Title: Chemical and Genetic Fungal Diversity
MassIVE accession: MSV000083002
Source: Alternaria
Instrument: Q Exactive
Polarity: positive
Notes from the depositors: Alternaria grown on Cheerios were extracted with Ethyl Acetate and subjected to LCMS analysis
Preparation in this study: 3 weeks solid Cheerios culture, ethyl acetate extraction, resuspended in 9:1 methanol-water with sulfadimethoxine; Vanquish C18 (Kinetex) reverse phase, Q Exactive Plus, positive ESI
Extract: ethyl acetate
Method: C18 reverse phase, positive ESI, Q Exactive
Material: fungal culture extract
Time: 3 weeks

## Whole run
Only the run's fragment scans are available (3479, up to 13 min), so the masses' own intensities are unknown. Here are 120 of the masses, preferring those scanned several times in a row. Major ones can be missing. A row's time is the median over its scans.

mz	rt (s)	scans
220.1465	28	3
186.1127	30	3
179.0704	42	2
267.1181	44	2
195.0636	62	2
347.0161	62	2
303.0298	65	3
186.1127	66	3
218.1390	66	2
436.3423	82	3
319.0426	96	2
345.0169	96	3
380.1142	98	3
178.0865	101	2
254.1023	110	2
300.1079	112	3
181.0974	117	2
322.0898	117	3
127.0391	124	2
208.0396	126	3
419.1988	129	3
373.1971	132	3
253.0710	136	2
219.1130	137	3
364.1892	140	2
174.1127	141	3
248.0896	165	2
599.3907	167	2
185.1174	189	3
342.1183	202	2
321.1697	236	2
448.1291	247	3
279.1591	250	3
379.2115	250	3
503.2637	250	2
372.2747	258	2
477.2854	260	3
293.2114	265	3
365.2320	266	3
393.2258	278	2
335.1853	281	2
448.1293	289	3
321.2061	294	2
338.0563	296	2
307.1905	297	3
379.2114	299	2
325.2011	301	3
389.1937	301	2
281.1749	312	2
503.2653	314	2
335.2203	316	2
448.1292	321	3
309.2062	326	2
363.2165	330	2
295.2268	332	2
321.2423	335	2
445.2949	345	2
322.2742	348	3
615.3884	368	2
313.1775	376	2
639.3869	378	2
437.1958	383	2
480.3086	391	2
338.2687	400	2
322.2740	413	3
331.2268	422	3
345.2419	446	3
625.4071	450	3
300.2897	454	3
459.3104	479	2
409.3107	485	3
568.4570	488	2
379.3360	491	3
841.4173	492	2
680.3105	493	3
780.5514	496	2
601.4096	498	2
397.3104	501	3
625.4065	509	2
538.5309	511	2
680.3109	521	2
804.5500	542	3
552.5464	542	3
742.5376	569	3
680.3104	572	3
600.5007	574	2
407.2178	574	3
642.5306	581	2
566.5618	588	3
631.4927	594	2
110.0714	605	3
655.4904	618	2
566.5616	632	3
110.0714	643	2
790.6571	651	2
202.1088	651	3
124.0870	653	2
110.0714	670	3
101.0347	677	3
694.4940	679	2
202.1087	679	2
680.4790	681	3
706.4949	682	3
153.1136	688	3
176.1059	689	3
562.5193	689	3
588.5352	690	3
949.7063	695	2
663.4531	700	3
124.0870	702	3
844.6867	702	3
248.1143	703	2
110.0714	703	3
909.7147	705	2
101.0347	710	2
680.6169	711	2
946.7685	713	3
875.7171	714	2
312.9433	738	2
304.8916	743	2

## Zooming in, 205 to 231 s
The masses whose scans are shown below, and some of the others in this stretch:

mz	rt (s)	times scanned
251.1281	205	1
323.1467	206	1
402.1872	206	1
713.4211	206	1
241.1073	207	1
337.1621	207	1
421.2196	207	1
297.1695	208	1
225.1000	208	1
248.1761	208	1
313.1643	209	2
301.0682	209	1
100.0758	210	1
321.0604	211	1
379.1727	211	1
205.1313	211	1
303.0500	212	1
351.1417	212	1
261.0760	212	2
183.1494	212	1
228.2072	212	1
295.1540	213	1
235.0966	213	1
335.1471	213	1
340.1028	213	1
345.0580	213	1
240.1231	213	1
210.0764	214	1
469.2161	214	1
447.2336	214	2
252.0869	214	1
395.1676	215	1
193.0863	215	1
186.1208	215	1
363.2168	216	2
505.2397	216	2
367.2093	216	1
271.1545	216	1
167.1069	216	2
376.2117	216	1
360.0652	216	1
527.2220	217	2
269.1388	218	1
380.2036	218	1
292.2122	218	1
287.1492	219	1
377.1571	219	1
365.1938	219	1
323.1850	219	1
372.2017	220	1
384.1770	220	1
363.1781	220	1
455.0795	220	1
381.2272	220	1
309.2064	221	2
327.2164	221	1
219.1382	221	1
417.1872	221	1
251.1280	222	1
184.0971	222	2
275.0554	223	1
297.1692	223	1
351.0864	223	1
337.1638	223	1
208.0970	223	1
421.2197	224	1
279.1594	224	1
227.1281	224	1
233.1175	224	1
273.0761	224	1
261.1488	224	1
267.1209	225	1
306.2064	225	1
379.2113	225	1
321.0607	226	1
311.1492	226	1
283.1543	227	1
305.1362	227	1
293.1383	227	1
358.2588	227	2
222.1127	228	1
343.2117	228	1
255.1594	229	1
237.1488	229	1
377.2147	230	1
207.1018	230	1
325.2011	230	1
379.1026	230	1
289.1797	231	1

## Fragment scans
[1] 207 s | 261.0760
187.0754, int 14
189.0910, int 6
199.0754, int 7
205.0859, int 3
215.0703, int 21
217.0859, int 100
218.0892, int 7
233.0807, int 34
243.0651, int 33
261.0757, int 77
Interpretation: Composition C14H13O5+; not identified further. Estimated probability 1.00.
Peak formulas, by exact mass:
- 187.0754 C12H11O2+ loss of C2H2O3
- 189.0910 C12H13O2+ loss of C2O3
- 199.0754 C13H11O2+ loss of CH2O3
- 215.0703 C13H11O3+ loss of CH2O2
- 217.0859 C13H13O3+ loss of CO2
- 233.0807 C13H13O4+ loss of CO
- 243.0651 C14H11O4+ loss of H2O
- 261.0757 C14H13O5+ (precursor)

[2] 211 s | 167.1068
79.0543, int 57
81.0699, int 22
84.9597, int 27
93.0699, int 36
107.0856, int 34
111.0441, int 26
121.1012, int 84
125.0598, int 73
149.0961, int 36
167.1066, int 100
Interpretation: C10H15O2+; most likely C10H14O2 as [M+H]+. No structure assigned. Estimated probability 0.75.
Peak formulas, by exact mass:
- 79.0543 C6H7+ loss of C4H8O2
- 81.0699 C6H9+ loss of C4H6O2
- 93.0699 C7H9+ loss of C3H6O2
- 107.0856 C8H11+ loss of C2H4O2
- 111.0441 C6H7O2+ loss of C4H8
- 125.0598 C7H9O2+ loss of C3H6
- 149.0961 C10H13O+ loss of H2O
- 167.1066 C10H15O2+ (precursor)
Chance of each structure for C10H14O2 [M+H]+:
- 0.20 Perillic acid, C=C(C)C1CC=C(C(=O)O)CC1
- 0.06 myrtenic acid, CC1(C)C2CC=C(C(=O)O)C1C2
- 0.74 other

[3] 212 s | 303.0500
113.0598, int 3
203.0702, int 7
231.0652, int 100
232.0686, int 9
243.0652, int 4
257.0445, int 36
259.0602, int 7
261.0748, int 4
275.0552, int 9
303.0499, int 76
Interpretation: Composition C15H11O7+; not identified further. Estimated probability 1.00.
Peak formulas, by exact mass:
- 203.0702 C12H11O3+ loss of C3O4
- 231.0652 C13H11O4+ loss of C2O3
- 257.0445 C14H9O5+ loss of CH2O2
- 259.0602 C14H11O5+ loss of CO2
- 275.0552 C14H11O6+ loss of CO
- 303.0499 C15H11O7+ (precursor)

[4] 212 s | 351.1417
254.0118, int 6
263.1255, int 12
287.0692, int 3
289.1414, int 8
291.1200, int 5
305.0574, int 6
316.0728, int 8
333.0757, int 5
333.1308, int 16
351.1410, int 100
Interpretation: Composition C16H24NaO7+; not identified further. Estimated probability 0.96.
Peak formulas, by exact mass:
- 263.1255 C13H20NaO4+ loss of C3H4O3
- 289.1414 C15H22NaO4+ loss of CH2O3
- 291.1200 C14H20NaO5+ loss of C2H4O2
- 333.1308 C16H22NaO6+ loss of H2O
- 351.1410 C16H24NaO7+ (precursor)

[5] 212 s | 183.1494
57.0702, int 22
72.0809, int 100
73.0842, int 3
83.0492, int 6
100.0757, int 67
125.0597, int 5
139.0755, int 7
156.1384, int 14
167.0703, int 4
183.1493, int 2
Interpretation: Composition C10H19N2O+; not identified further. Estimated probability 1.00.
Peak formulas, by exact mass:
- 57.0702 C4H9+ loss of C6H10N2O
- 72.0809 C4H10N+ loss of C6H9NO
- 83.0492 C5H7O+ loss of C5H12N2
- 100.0757 C5H10NO+ loss of C5H9N
- 156.1384 C9H18NO+ loss of HCN
- 183.1493 C10H19N2O+ (precursor)

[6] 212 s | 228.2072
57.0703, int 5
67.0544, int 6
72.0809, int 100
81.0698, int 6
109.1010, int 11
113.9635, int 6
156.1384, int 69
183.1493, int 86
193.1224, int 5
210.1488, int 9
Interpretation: Composition C12H26N3O+; not identified further. Estimated probability 0.96.
Peak formulas, by exact mass:
- 57.0703 C4H9+ loss of C8H17N3O
- 67.0544 C5H7+ loss of C7H19N3O
- 72.0809 C4H10N+ loss of C8H16N2O
- 81.0698 C6H9+ loss of C6H17N3O
- 109.1010 C8H13+ loss of C4H13N3O
- 156.1384 C9H18NO+ loss of C3H8N2
- 183.1493 C10H19N2O+ loss of C2H7N

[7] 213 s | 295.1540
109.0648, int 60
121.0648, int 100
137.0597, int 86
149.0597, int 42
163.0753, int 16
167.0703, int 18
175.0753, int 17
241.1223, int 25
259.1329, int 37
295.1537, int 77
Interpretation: Composition C16H23O5+; not identified further. Estimated probability 1.00.
Peak formulas, by exact mass:
- 109.0648 C7H9O+ loss of C9H14O4
- 121.0648 C8H9O+ loss of C8H14O4
- 137.0597 C8H9O2+ loss of C8H14O3
- 149.0597 C9H9O2+ loss of C7H14O3
- 163.0753 C10H11O2+ loss of C6H12O3
- 167.0703 C9H11O3+ loss of C7H12O2
- 175.0753 C11H11O2+ loss of C5H12O3
- 241.1223 C16H17O2+ loss of 3 H2O
- 259.1329 C16H19O3+ loss of 2 H2O
- 295.1537 C16H23O5+ (precursor)

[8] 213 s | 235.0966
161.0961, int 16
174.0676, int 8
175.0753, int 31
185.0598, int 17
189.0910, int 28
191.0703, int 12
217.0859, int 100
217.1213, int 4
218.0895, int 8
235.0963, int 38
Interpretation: C13H15O4+; most likely C13H14O4 as [M+H]+. No structure assigned. Estimated probability 0.83.
Peak formulas, by exact mass:
- 161.0961 C11H13O+ loss of C2H2O3
- 175.0753 C11H11O2+ loss of C2H4O2
- 185.0598 C12H9O2+
- 189.0910 C12H13O2+ loss of CH2O2
- 191.0703 C11H11O3+ loss of C2H4O
- 217.0859 C13H13O3+ loss of H2O
- 235.0963 C13H15O4+ (precursor)

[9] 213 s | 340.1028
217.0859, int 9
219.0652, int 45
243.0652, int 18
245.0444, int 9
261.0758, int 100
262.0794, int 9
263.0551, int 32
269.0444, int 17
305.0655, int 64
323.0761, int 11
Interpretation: C15H18NO8+; most likely C15H14O8 as [M+NH4]+. No structure assigned. Estimated probability 0.99.
Peak formulas, by exact mass:
- 217.0859 C13H13O3+ loss of C2H5NO5
- 219.0652 C12H11O4+ loss of C3H7NO4
- 243.0652 C14H11O4+
- 245.0444 C13H9O5+
- 261.0758 C14H13O5+ loss of CH5NO3
- 263.0551 C13H11O6+ loss of C2H7NO2
- 269.0444 C15H9O5+
- 305.0655 C15H13O7+ loss of H2O + NH3
- 323.0761 C15H15O8+ loss of NH3
Chance of each structure for C15H14O8 [M+NH4]+:
- 0.30 COc1cc(O)c(C(=O)O)c(C2=CC(=O)OC2(C)CC(=O)O)c1
- 0.16 COc1cc(O)c2c(c1)C1(CC(=O)O)OC(=O)CC1(C)OC2=O
- 0.14 COc1cc(O)c2c(c1)C(=CC(=O)O)C(C)(CC(=O)O)OC2=O
- 0.06 COc1cc(O)c2c(c1)C1(CC(=O)OC1(C)CC(=O)O)OC2=O
- 0.34 other

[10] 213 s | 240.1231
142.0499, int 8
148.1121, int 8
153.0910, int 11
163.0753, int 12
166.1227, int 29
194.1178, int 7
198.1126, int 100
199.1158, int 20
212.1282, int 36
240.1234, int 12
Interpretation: Composition C12H18NO4+; not identified further. Estimated probability 0.99.
Peak formulas, by exact mass:
- 142.0499 C6H8NO3+ loss of C6H10O
- 148.1121 C10H14N+ loss of C2H4O4
- 153.0910 C9H13O2+ loss of C3H5NO2
- 163.0753 C10H11O2+ loss of C2H7NO2
- 166.1227 C10H16NO+ loss of C2H2O3
- 194.1178 C11H16NO2+ loss of CH2O2
- 198.1126 C10H16NO3+ loss of C2H2O
- 212.1282 C11H18NO3+ loss of CO
- 240.1234 C12H18NO4+ (precursor)

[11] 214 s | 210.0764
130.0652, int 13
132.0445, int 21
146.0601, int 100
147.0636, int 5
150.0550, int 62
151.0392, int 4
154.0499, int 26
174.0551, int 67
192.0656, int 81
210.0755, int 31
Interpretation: C10H12NO4+; most likely C10H11NO4 as [M+H]+. No structure assigned. Estimated probability 0.97.
Peak formulas, by exact mass:
- 130.0652 C9H8N+ loss of CH4O4
- 132.0445 C8H6NO+ loss of C2H6O3
- 146.0601 C9H8NO+ loss of CH2O2 + H2O
- 150.0550 C8H8NO2+ loss of C2H4O2
- 151.0392 C8H7O3+ loss of C2H5NO
- 154.0499 C7H8NO3+ loss of C3H4O
- 174.0551 C10H8NO2+ loss of 2 H2O
- 192.0656 C10H10NO3+ loss of H2O
- 210.0755 C10H12NO4+ (precursor)

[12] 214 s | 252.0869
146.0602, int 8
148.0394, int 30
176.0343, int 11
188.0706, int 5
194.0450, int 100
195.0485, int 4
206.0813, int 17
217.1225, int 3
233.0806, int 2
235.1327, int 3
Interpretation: Composition C12H14NO5+; not identified further. Estimated probability 1.00.
Peak formulas, by exact mass:
- 146.0602 C9H8NO+ loss of C3H6O4
- 148.0394 C8H6NO2+ loss of C4H8O3
- 176.0343 C9H6NO3+ loss of C3H8O2
- 188.0706 C11H10NO2+ loss of CH2O2 + H2O
- 194.0450 C9H8NO4+ loss of C3H6O
- 206.0813 C11H12NO3+ loss of CH2O2

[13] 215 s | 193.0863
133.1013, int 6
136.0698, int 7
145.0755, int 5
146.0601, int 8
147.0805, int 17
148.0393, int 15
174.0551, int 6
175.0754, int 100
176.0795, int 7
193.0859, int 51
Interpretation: C11H13O3+; most likely C11H12O3 as [M+H]+. No structure assigned. Estimated probability 0.92.
Peak formulas, by exact mass:
- 147.0805 C10H11O+ loss of CH2O2
- 175.0754 C11H11O2+ loss of H2O
- 193.0859 C11H13O3+ (precursor)

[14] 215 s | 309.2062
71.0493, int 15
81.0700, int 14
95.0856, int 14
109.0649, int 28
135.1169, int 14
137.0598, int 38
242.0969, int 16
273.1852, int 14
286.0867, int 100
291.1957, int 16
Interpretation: Composition C18H29O4+; not identified further. A better scan would help confirm this. Estimated probability 0.96.
Peak formulas, by exact mass:
- 71.0493 C4H7O+
- 81.0700 C6H9+
- 95.0856 C7H11+
- 109.0649 C7H9O+
- 135.1169 C10H15+ loss of C8H14O4
- 137.0598 C8H9O2+ loss of C10H20O2
- 273.1852 C18H25O2+ loss of 2 H2O
- 291.1957 C18H27O3+ loss of H2O

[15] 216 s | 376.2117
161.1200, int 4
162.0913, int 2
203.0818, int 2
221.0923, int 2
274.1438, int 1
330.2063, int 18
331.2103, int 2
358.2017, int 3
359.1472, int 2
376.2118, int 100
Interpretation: Tentative composition C21H30NO5+. Estimated probability 0.65.
Peak formulas, by exact mass:
- 161.1200 C11H15N+•
- 162.0913 C10H12NO+
- 274.1438 C16H20NO3+ loss of C5H10O2
- 330.2063 C20H28NO3+ loss of CH2O2
- 358.2017 C21H28NO4+ loss of H2O
- 376.2118 C21H30NO5+ (precursor)
Chance of each structure for C21H29NO5 [M+H]+:
- 0.20 CCC1C2C(CCCN3C(C4CCC(=O)O4)CCC23)OC12C=C(C)C(=O)O2
- 0.80 other

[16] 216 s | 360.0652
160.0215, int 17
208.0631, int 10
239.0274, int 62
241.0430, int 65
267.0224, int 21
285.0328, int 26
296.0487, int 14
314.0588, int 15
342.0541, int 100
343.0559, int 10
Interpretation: [M+H]+ of C16H13N3O5S, probably Indolokine A8, O=C(O)CNC(=O)C1=NC(C(=O)O)=C(c2c[nH]c3ccccc23)SC1. Estimated probability 0.73. Class: Carboxylic acids and derivatives.
Peak formulas, by exact mass:
- 160.0215 C9H6NS+
- 239.0274 C13H7N2OS+ loss of C3H7NO4
- 241.0430 C13H9N2OS+ loss of C3H5NO4
- 285.0328 C14H9N2O3S+ loss of C2H5NO2
- 296.0487 C15H10N3O2S+ loss of CH2O2 + H2O
- 314.0588 C15H12N3O3S+ loss of CH2O2
- 342.0541 C16H12N3O4S+ loss of H2O
Chance of each structure for C16H13N3O5S [M+H]+:
- 0.73 Indolokine A8, O=C(O)CNC(=O)C1=NC(C(=O)O)=C(c2c[nH]c3ccccc23)SC1
- 0.27 other

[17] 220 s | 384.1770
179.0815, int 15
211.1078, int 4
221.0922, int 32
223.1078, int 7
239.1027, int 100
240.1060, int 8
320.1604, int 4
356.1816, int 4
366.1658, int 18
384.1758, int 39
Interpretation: C17H26N3O7+; most likely C17H25N3O7 as [M+H]+. No structure assigned. Estimated probability 0.86. Class: Carboxylic acids and derivatives.
Peak formulas, by exact mass:
- 179.0815 C9H11N2O2+
- 211.1078 C10H15N2O3+ loss of C7H11NO4
- 221.0922 C11H13N2O3+ loss of C6H13NO4
- 223.1078 C11H15N2O3+ loss of C6H11NO4
- 239.1027 C11H15N2O4+ loss of C6H11NO3
- 366.1658 C17H24N3O6+ loss of H2O
- 384.1758 C17H26N3O7+ (precursor)

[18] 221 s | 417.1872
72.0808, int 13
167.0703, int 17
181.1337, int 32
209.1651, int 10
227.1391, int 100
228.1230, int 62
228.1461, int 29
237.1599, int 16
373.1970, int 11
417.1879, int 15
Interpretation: Tentative composition C21H30NaO7+. A better scan would help confirm this.

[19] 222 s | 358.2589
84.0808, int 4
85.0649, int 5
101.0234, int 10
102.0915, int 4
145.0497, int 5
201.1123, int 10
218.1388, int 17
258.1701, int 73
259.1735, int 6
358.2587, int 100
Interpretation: C19H36NO5+; most likely C19H35NO5 as [M+H]+. No structure assigned. Estimated probability 0.99.
Peak formulas, by exact mass:
- 84.0808 C5H10N+
- 85.0649 C5H9O+
- 101.0234 C4H5O3+
- 102.0915 C5H12NO+
- 145.0497 C6H9O4+
- 201.1123 C10H17O4+ loss of C9H19NO
- 218.1388 C10H20NO4+ loss of C9H16O
- 258.1701 C13H24NO4+ loss of C6H12O
- 358.2587 C19H36NO5+ (precursor)
Chance of each structure for C19H35NO5 [M+H]+:
- 0.20 CCCCOC(=O)CCC(=O)OCCN1C(C)(C)CC(O)CC1(C)C (in silico)
- 0.03 CC(C)COC(=O)CCC(=O)OCCN1C(C)(C)CC(O)CC1(C)C (in silico)
- 0.77 other

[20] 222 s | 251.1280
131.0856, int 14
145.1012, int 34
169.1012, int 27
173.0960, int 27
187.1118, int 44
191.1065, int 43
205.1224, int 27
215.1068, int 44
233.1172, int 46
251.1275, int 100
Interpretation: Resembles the [M+H]+ spectrum of 14-Hydroxy-Parthenolide (C=C1C(=O)OC2C1CCC(CO)=CCCC1(C)OC21, m/z 265.1434); the precursor differs by -CH2. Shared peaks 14, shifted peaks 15. So [M+H]+ of C14H18O4. Reads as one CH2 fewer (demethylated form or lower homolog). The scaffold is a hypothesis.
Peak formulas, by exact mass:
- 131.0856 C10H11+ loss of C4H8O4
- 145.1012 C11H13+ loss of C3H6O4
- 169.1012 C13H13+
- 173.0960 C12H13O+ loss of C2H6O3
- 187.1118 C13H15O+ loss of CH2O2 + H2O
- 191.1065 C12H15O2+ loss of C2H4O2
- 205.1224 C13H17O2+ loss of CH2O2
- 215.1068 C14H15O2+ loss of 2 H2O
- 233.1172 C14H17O3+ loss of H2O
- 251.1275 C14H19O4+ (precursor)

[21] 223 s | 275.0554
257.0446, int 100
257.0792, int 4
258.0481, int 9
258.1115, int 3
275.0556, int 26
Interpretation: Tentative composition C14H11O6+. Estimated probability 0.67.
Peak formulas, by exact mass:
- 257.0446 C14H9O5+ loss of H2O
- 275.0556 C14H11O6+ (precursor)

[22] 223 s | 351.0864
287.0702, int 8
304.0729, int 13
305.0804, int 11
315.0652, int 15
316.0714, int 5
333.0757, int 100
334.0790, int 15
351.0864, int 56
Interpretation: C20H15O6+; most likely C20H14O6 as [M+H]+. No structure assigned. Estimated probability 0.88.
Peak formulas, by exact mass:
- 287.0702 C19H11O3+ loss of CH2O2 + H2O
- 304.0729 C19H12O4+•
- 305.0804 C19H13O4+ loss of CH2O2
- 315.0652 C20H11O4+ loss of 2 H2O
- 333.0757 C20H13O5+ loss of H2O
- 351.0864 C20H15O6+ (precursor)
Chance of each structure for C20H14O6 [M+H]+:
- 0.23 4,7,8,9,10-pentahydroxy-8,9-dihydro-7H-perylen-3-one, O=C1C=Cc2c3ccc(O)c4c3c(c3ccc(O)c1c23)C(O)C(O)C4O
- 0.20 Stemphyltoxin II, O=C1CCC2(O)c3c(ccc(O)c31)-c1ccc(O)c3c1C2C1OC1C3=O
- 0.16 Alteichin, O=C1CC(O)C2c3c(ccc(O)c31)-c1ccc(O)c3c1C2(O)C=CC3=O
- 0.41 other

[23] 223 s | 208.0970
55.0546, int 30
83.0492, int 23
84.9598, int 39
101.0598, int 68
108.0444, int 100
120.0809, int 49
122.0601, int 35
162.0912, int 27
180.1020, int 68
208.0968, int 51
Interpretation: Composition C11H14NO3+; not identified further. Estimated probability 0.99.
Peak formulas, by exact mass:
- 55.0546 C4H7+ loss of C7H7NO3
- 83.0492 C5H7O+ loss of C6H7NO2
- 101.0598 C5H9O2+ loss of C6H5NO
- 108.0444 C6H6NO+ loss of C5H8O2
- 120.0809 C8H10N+ loss of C3H4O3
- 122.0601 C7H8NO+ loss of C4H6O2
- 162.0912 C10H12NO+ loss of CH2O2
- 180.1020 C10H14NO2+ loss of CO
- 208.0968 C11H14NO3+ (precursor)
Chance of each structure:
- 0.06 5-[2-formyl-5-(hydroxymethyl)pyrrol-1-yl]pentanoic acid, O=Cc1ccc(CO)n1CCCCC(=O)O as [M+H-H2O]+ (in silico)
- 0.06 CC(C)C1C(=O)OCc2ccc(C=O)n21 as [M+H]+
- 0.03 CC(CC(=O)O)Cn1c(C=O)ccc1CO as [M+H-H2O]+ (in silico)
- 0.85 other

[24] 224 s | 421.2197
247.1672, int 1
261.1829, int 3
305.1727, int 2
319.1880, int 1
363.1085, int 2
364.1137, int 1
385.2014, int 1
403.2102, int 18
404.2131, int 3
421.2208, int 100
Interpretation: C21H34NaO7+; most likely C21H34O7 as [M+Na]+. No structure assigned. Estimated probability 0.94.
Peak formulas, by exact mass:
- 247.1672 C14H24NaO2+ loss of C7H10O5
- 261.1829 C15H26NaO2+ loss of C6H8O5
- 305.1727 C16H26NaO4+ loss of C5H8O3
- 319.1880 C17H28NaO4+ loss of C4H6O3
- 403.2102 C21H32NaO6+ loss of H2O
- 421.2208 C21H34NaO7+ (precursor)

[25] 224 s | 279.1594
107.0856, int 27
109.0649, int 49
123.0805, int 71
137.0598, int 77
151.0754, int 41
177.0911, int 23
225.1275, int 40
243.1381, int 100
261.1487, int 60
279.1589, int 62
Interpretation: Composition C16H23O4+; not identified further. Estimated probability 1.00.
Peak formulas, by exact mass:
- 107.0856 C8H11+ loss of C8H12O4
- 109.0649 C7H9O+ loss of C9H14O3
- 123.0805 C8H11O+ loss of C8H12O3
- 137.0598 C8H9O2+ loss of C8H14O2
- 151.0754 C9H11O2+ loss of C7H12O2
- 177.0911 C11H13O2+ loss of C5H10O2
- 225.1275 C16H17O+ loss of 3 H2O
- 243.1381 C16H19O2+ loss of 2 H2O
- 261.1487 C16H21O3+ loss of H2O
- 279.1589 C16H23O4+ (precursor)

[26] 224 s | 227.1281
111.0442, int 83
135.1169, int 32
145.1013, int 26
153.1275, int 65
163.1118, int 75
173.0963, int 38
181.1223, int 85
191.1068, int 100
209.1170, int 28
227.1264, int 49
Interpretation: Precursor ion composition C12H19O4+; no structure assigned.
Peak formulas, by exact mass:
- 111.0442 C6H7O2+ loss of C6H12O2
- 135.1169 C10H15+ loss of C2H4O4
- 145.1013 C11H13+
- 153.1275 C10H17O+ loss of C2H2O3
- 163.1118 C11H15O+ loss of CH2O2 + H2O
- 173.0963 C12H13O+ loss of 3 H2O
- 181.1223 C11H17O2+ loss of CH2O2
- 191.1068 C12H15O2+ loss of 2 H2O
- 209.1170 C12H17O3+ loss of H2O
- 227.1264 C12H19O4+ (precursor)

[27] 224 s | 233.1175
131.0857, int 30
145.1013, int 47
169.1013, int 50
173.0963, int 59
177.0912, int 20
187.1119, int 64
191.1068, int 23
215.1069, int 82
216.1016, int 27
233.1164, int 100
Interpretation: Elutes with scan 20, and together they fit one molecule, C14H18O4, as [M+H]+ there and [M+H-H2O]+ here. That would make the ion C14H17O3+.
Peak formulas, by exact mass:
- 131.0857 C10H11+ loss of C4H6O3
- 145.1013 C11H13+ loss of C3H4O3
- 169.1013 C13H13+ loss of CH2O2 + H2O
- 173.0963 C12H13O+ loss of C2H4O2
- 177.0912 C11H13O2+ loss of C3H4O
- 187.1119 C13H15O+ loss of CH2O2
- 191.1068 C12H15O2+ loss of C2H2O
- 215.1069 C14H15O2+ loss of H2O
- 233.1164 C14H17O3+ (precursor)

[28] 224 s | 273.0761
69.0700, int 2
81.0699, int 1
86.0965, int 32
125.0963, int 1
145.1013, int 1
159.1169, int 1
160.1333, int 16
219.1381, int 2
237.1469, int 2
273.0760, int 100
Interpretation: By mass alone: 86.0965 C5H12N+, 69.0700 C5H9+. No formula scored well. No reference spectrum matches.

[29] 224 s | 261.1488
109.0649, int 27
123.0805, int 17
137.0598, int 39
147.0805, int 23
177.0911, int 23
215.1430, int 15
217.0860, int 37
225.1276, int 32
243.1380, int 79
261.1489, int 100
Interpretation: Composition C16H21O3+; not identified further. Estimated probability 1.00.
Peak formulas, by exact mass:
- 109.0649 C7H9O+ loss of C9H12O2
- 123.0805 C8H11O+ loss of C8H10O2
- 137.0598 C8H9O2+ loss of C8H12O
- 147.0805 C10H11O+ loss of C6H10O2
- 177.0911 C11H13O2+ loss of C5H8O
- 215.1430 C15H19O+ loss of CH2O2
- 217.0860 C13H13O3+ loss of C3H8
- 225.1276 C16H17O+ loss of 2 H2O
- 243.1380 C16H19O2+ loss of H2O
- 261.1489 C16H21O3+ (precursor)

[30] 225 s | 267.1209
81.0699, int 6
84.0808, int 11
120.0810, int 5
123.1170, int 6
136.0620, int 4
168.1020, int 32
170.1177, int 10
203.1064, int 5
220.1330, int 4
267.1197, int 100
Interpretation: By mass alone: 136.0620 C5H6N5+, 123.1170 C9H15+, 120.0810 C8H10N+, 84.0808 C5H10N+, 81.0699 C6H9+. No formula scored well. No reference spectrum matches.

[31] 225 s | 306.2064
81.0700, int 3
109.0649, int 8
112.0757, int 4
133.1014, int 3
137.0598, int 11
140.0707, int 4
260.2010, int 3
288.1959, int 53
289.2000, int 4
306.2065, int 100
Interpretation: Composition C18H28NO3+; not identified further. Estimated probability 1.00.
Peak formulas, by exact mass:
- 81.0700 C6H9+
- 109.0649 C7H9O+ loss of C11H19NO2
- 112.0757 C6H10NO+ loss of C12H18O2
- 133.1014 C10H13+ loss of C8H15NO3
- 137.0598 C8H9O2+ loss of C10H19NO
- 140.0707 C7H10NO2+ loss of C11H18O
- 260.2010 C17H26NO+ loss of CH2O2
- 288.1959 C18H26NO2+ loss of H2O
- 306.2065 C18H28NO3+ (precursor)

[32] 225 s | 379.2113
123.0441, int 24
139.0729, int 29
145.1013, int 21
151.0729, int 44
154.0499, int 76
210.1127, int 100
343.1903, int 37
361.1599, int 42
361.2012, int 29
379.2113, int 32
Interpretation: C21H31O6+; most likely C21H30O6 as [M+H]+. No structure assigned. Estimated probability 0.79.
Peak formulas, by exact mass:
- 123.0441 C7H7O2+
- 145.1013 C11H13+
- 343.1903 C21H27O4+ loss of 2 H2O
- 361.2012 C21H29O5+ loss of H2O
- 379.2113 C21H31O6+ (precursor)

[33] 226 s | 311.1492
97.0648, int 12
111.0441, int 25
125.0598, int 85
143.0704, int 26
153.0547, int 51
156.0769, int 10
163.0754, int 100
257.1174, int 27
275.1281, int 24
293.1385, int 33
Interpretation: C16H23O6+; most likely C16H22O6 as [M+H]+. No structure assigned. Estimated probability 0.85.
Peak formulas, by exact mass:
- 97.0648 C6H9O+
- 111.0441 C6H7O2+
- 125.0598 C7H9O2+ loss of C9H14O4
- 143.0704 C7H11O3+ loss of C9H12O3
- 153.0547 C8H9O3+ loss of C8H14O3
- 163.0754 C10H11O2+ loss of C6H12O4
- 257.1174 C16H17O3+ loss of 3 H2O
- 275.1281 C16H19O4+ loss of 2 H2O
- 293.1385 C16H21O5+ loss of H2O

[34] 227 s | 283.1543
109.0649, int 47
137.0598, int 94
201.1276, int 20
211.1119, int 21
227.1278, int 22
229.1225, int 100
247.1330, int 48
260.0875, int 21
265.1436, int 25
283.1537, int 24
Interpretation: Composition C15H23O5+; not identified further. Estimated probability 0.99.
Peak formulas, by exact mass:
- 109.0649 C7H9O+ loss of C8H14O4
- 137.0598 C8H9O2+ loss of C7H14O3
- 201.1276 C14H17O+
- 211.1119 C15H15O+
- 227.1278 C12H19O4+ loss of C3H4O
- 229.1225 C15H17O2+ loss of 3 H2O
- 247.1330 C15H19O3+ loss of 2 H2O
- 265.1436 C15H21O4+ loss of H2O
- 283.1537 C15H23O5+ (precursor)

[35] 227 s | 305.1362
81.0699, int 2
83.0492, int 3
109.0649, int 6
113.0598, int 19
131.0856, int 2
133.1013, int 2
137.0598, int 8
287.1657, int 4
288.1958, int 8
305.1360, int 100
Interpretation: Tentative composition C15H22NaO5+. Estimated probability 0.86.
Peak formulas, by exact mass:
- 81.0699 C6H9+
- 83.0492 C5H7O+
- 109.0649 C7H9O+ loss of C8H13NaO4
- 113.0598 C6H9O2+ loss of C9H13NaO3
- 131.0856 C10H11+ loss of C5H11NaO5
- 133.1013 C10H13+ loss of C5H9NaO5
- 137.0598 C8H9O2+ loss of C7H13NaO3
- 305.1360 C15H22NaO5+ (precursor)
Chance of each structure for C15H22O5 [M+Na]+:
- 0.10 Octyl gallate, CCCCCCCCOC(=O)c1cc(O)c(O)c(O)c1
- 0.90 other

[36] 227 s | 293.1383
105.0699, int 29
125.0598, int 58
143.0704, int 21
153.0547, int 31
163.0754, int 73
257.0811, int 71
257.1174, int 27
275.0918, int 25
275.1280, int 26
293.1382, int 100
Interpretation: Comes out with scan 33, and together they fit one molecule, C16H22O6, as [M+H]+ there and [M+H-H2O]+ here. The ion is then C16H21O5+.
Peak formulas, by exact mass:
- 105.0699 C8H9+ loss of C8H12O5
- 125.0598 C7H9O2+ loss of C9H12O3
- 143.0704 C7H11O3+ loss of C9H10O2
- 153.0547 C8H9O3+ loss of C8H12O2
- 163.0754 C10H11O2+ loss of C6H10O3
- 257.1174 C16H17O3+ loss of 2 H2O
- 275.1280 C16H19O4+ loss of H2O
- 293.1382 C16H21O5+ (precursor)

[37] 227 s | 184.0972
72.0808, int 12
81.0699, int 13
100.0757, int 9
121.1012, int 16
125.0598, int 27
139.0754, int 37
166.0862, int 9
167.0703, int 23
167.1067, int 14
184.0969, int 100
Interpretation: Composition C9H14NO3+; not identified further. Estimated probability 1.00.
Peak formulas, by exact mass:
- 72.0808 C4H10N+ loss of C5H4O3
- 81.0699 C6H9+ loss of C3H5NO3
- 100.0757 C5H10NO+ loss of C4H4O2
- 125.0598 C7H9O2+ loss of C2H5NO
- 139.0754 C8H11O2+ loss of CH3NO
- 166.0862 C9H12NO2+ loss of H2O
- 167.0703 C9H11O3+ loss of NH3
- 184.0969 C9H14NO3+ (precursor)

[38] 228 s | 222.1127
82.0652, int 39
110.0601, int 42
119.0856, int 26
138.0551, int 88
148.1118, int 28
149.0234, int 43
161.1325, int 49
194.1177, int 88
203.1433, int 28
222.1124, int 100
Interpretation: Composition C12H16NO3+; not identified further. Estimated probability 0.99.
Peak formulas, by exact mass:
- 82.0652 C5H8N+ loss of C7H8O3
- 110.0601 C6H8NO+ loss of C6H8O2
- 119.0856 C9H11+ loss of C3H5NO3
- 138.0551 C7H8NO2+ loss of C5H8O
- 148.1118 C10H14N+ loss of C2H2O3
- 149.0234 C8H5O3+ loss of C4H11N
- 194.1177 C11H16NO2+ loss of CO
- 222.1124 C12H16NO3+ (precursor)

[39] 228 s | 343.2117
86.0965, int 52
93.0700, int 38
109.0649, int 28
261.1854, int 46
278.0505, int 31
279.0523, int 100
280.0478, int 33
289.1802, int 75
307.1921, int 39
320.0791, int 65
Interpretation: Neutral losses: 3 H2O to 289.1802. By mass alone: 109.0649 C7H9O+, 93.0700 C7H9+, 86.0965 C5H12N+. No formula scored well. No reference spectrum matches.

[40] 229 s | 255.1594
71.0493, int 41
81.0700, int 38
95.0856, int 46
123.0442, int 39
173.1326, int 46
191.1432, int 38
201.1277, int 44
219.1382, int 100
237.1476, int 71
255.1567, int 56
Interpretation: Neutral losses: 2 H2O to 219.1382, 3 H2O to 201.1277, CH2O2 + H2O to 191.1432. By mass alone: 123.0442 C7H7O2+, 95.0856 C7H11+, 81.0700 C6H9+, 71.0493 C4H7O+. No formula scored well. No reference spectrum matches.

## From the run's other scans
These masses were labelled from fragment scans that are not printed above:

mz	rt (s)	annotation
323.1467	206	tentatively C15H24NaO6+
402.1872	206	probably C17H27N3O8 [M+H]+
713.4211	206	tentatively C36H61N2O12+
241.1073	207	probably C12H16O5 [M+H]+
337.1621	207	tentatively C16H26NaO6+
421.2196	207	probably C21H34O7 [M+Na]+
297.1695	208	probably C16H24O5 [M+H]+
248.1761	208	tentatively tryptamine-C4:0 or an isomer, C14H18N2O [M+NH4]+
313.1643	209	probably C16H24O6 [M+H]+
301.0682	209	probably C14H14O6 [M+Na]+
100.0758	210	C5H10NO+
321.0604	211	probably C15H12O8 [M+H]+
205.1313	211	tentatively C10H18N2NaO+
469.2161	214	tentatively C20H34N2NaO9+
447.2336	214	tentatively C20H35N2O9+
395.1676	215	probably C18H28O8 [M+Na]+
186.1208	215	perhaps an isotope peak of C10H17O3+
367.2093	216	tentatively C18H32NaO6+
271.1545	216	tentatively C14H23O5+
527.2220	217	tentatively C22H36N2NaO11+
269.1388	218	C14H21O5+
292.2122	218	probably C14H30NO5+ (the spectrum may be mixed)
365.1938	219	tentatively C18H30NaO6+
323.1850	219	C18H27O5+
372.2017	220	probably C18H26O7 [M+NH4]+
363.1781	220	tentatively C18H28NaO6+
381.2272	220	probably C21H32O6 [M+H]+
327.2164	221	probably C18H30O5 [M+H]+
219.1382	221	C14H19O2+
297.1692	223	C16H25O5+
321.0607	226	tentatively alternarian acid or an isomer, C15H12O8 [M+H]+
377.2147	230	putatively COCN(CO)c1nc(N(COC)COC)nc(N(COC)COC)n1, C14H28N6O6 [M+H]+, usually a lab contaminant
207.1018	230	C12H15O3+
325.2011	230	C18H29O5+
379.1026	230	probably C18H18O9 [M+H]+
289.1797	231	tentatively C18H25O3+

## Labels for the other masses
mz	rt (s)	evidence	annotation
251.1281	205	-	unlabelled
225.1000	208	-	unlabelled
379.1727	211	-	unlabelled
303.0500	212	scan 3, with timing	probably [M+H-H2O]+ of the molecule that gives 321.0604 (C15H12O8)
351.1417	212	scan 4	C16H24NaO7+
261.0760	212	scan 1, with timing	probably [M+H-H2O]+ of the molecule that gives 301.0682 (C14H14O6)
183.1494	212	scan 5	C10H19N2O+
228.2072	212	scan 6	C12H26N3O+
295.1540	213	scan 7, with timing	probably [M+H-H2O]+ of the molecule that gives 313.1643 (C16H24O6)
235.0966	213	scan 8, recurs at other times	probably C13H14O4 [M+H]+ (perhaps background, or a peak's tail)
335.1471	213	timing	probably [M+Na]+ of the molecule that gives 313.1643 (C16H24O6)
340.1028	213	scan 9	probably C15H14O8 [M+NH4]+
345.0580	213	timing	probably [M+Na]+ of the molecule that gives 340.1028 (C15H14O8)
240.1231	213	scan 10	C12H18NO4+
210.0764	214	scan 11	probably C10H11NO4 [M+H]+
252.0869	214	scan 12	C12H14NO5+
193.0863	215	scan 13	probably C11H12O3 [M+H]+
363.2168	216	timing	probably [M+H-H2O]+ of the molecule that gives 381.2272 (C21H32O6)
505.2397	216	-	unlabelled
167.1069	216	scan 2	probably C10H14O2 [M+H]+
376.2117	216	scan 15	tentatively C21H30NO5+
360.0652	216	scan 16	likely Indolokine A8, C16H13N3O5S [M+H]+
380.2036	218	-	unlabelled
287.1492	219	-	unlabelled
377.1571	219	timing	probably [M+Na]+ of the molecule that gives 372.2017 (C18H26O7)
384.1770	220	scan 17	probably C17H25N3O7 [M+H]+
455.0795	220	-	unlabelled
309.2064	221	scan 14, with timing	probably [M+H-H2O]+ of the molecule that gives 327.2164 (C18H30O5)
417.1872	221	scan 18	tentatively C21H30NaO7+
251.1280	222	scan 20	probably C14H18O4 [M+H]+
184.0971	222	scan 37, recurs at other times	C9H14NO3+ (perhaps background, or a peak's tail)
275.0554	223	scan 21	tentatively C14H11O6+
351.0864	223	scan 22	probably C20H14O6 [M+H]+
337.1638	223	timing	probably [M+H-H2O]+ of the molecule that gives 372.2017 (C18H26O7)
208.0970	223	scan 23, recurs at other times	C11H14NO3+ (perhaps background, or a peak's tail)
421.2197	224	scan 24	probably C21H34O7 [M+Na]+
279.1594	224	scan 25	C16H23O4+
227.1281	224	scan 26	C12H19O4+
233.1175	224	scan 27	C14H17O3+
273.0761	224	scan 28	unlabelled
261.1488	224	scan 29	C16H21O3+
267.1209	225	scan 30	unlabelled
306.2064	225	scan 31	C18H28NO3+
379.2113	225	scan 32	probably C21H30O6 [M+H]+
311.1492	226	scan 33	probably C16H22O6 [M+H]+
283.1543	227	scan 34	C15H23O5+
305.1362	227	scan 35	tentatively C15H22NaO5+
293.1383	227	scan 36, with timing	probably [M+H-H2O]+ of the molecule that gives 311.1492 (C16H22O6)
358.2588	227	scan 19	probably C19H35NO5 [M+H]+
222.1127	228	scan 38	C12H16NO3+
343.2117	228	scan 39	unlabelled
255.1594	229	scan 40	unlabelled
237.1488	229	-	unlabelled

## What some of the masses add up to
- At 209 s, 3 masses probably come from one molecule, C16H24O6: 313.1643 [M+H]+, 335.1471 [M+Na]+ and 295.1540 [M+H-H2O]+.
- At 209 s, 2 masses probably come from one molecule, C14H14O6: 301.0682 [M+Na]+ and 261.0760 [M+H-H2O]+.
- At 211 s, 2 masses probably come from one molecule, C15H12O8: 321.0604 [M+H]+ and 303.0500 [M+H-H2O]+.
- At 213 s, 2 masses probably come from one molecule, C15H14O8: 340.1028 [M+NH4]+ and 345.0580 [M+Na]+.
- At 220 s, 3 masses probably come from one molecule, C18H26O7: 372.2017 [M+NH4]+, 377.1571 [M+Na]+ and 337.1638 [M+H-H2O]+.
- At 220 s, 2 masses probably come from one molecule, C21H32O6: 381.2272 [M+H]+ and 363.2168 [M+H-H2O]+.
- At 221 s, 2 masses probably come from one molecule, C18H30O5: 327.2164 [M+H]+ and 309.2064 [M+H-H2O]+.
- At 226 s, 2 masses probably come from one molecule, C16H22O6: 311.1492 [M+H]+ and 293.1383 [M+H-H2O]+.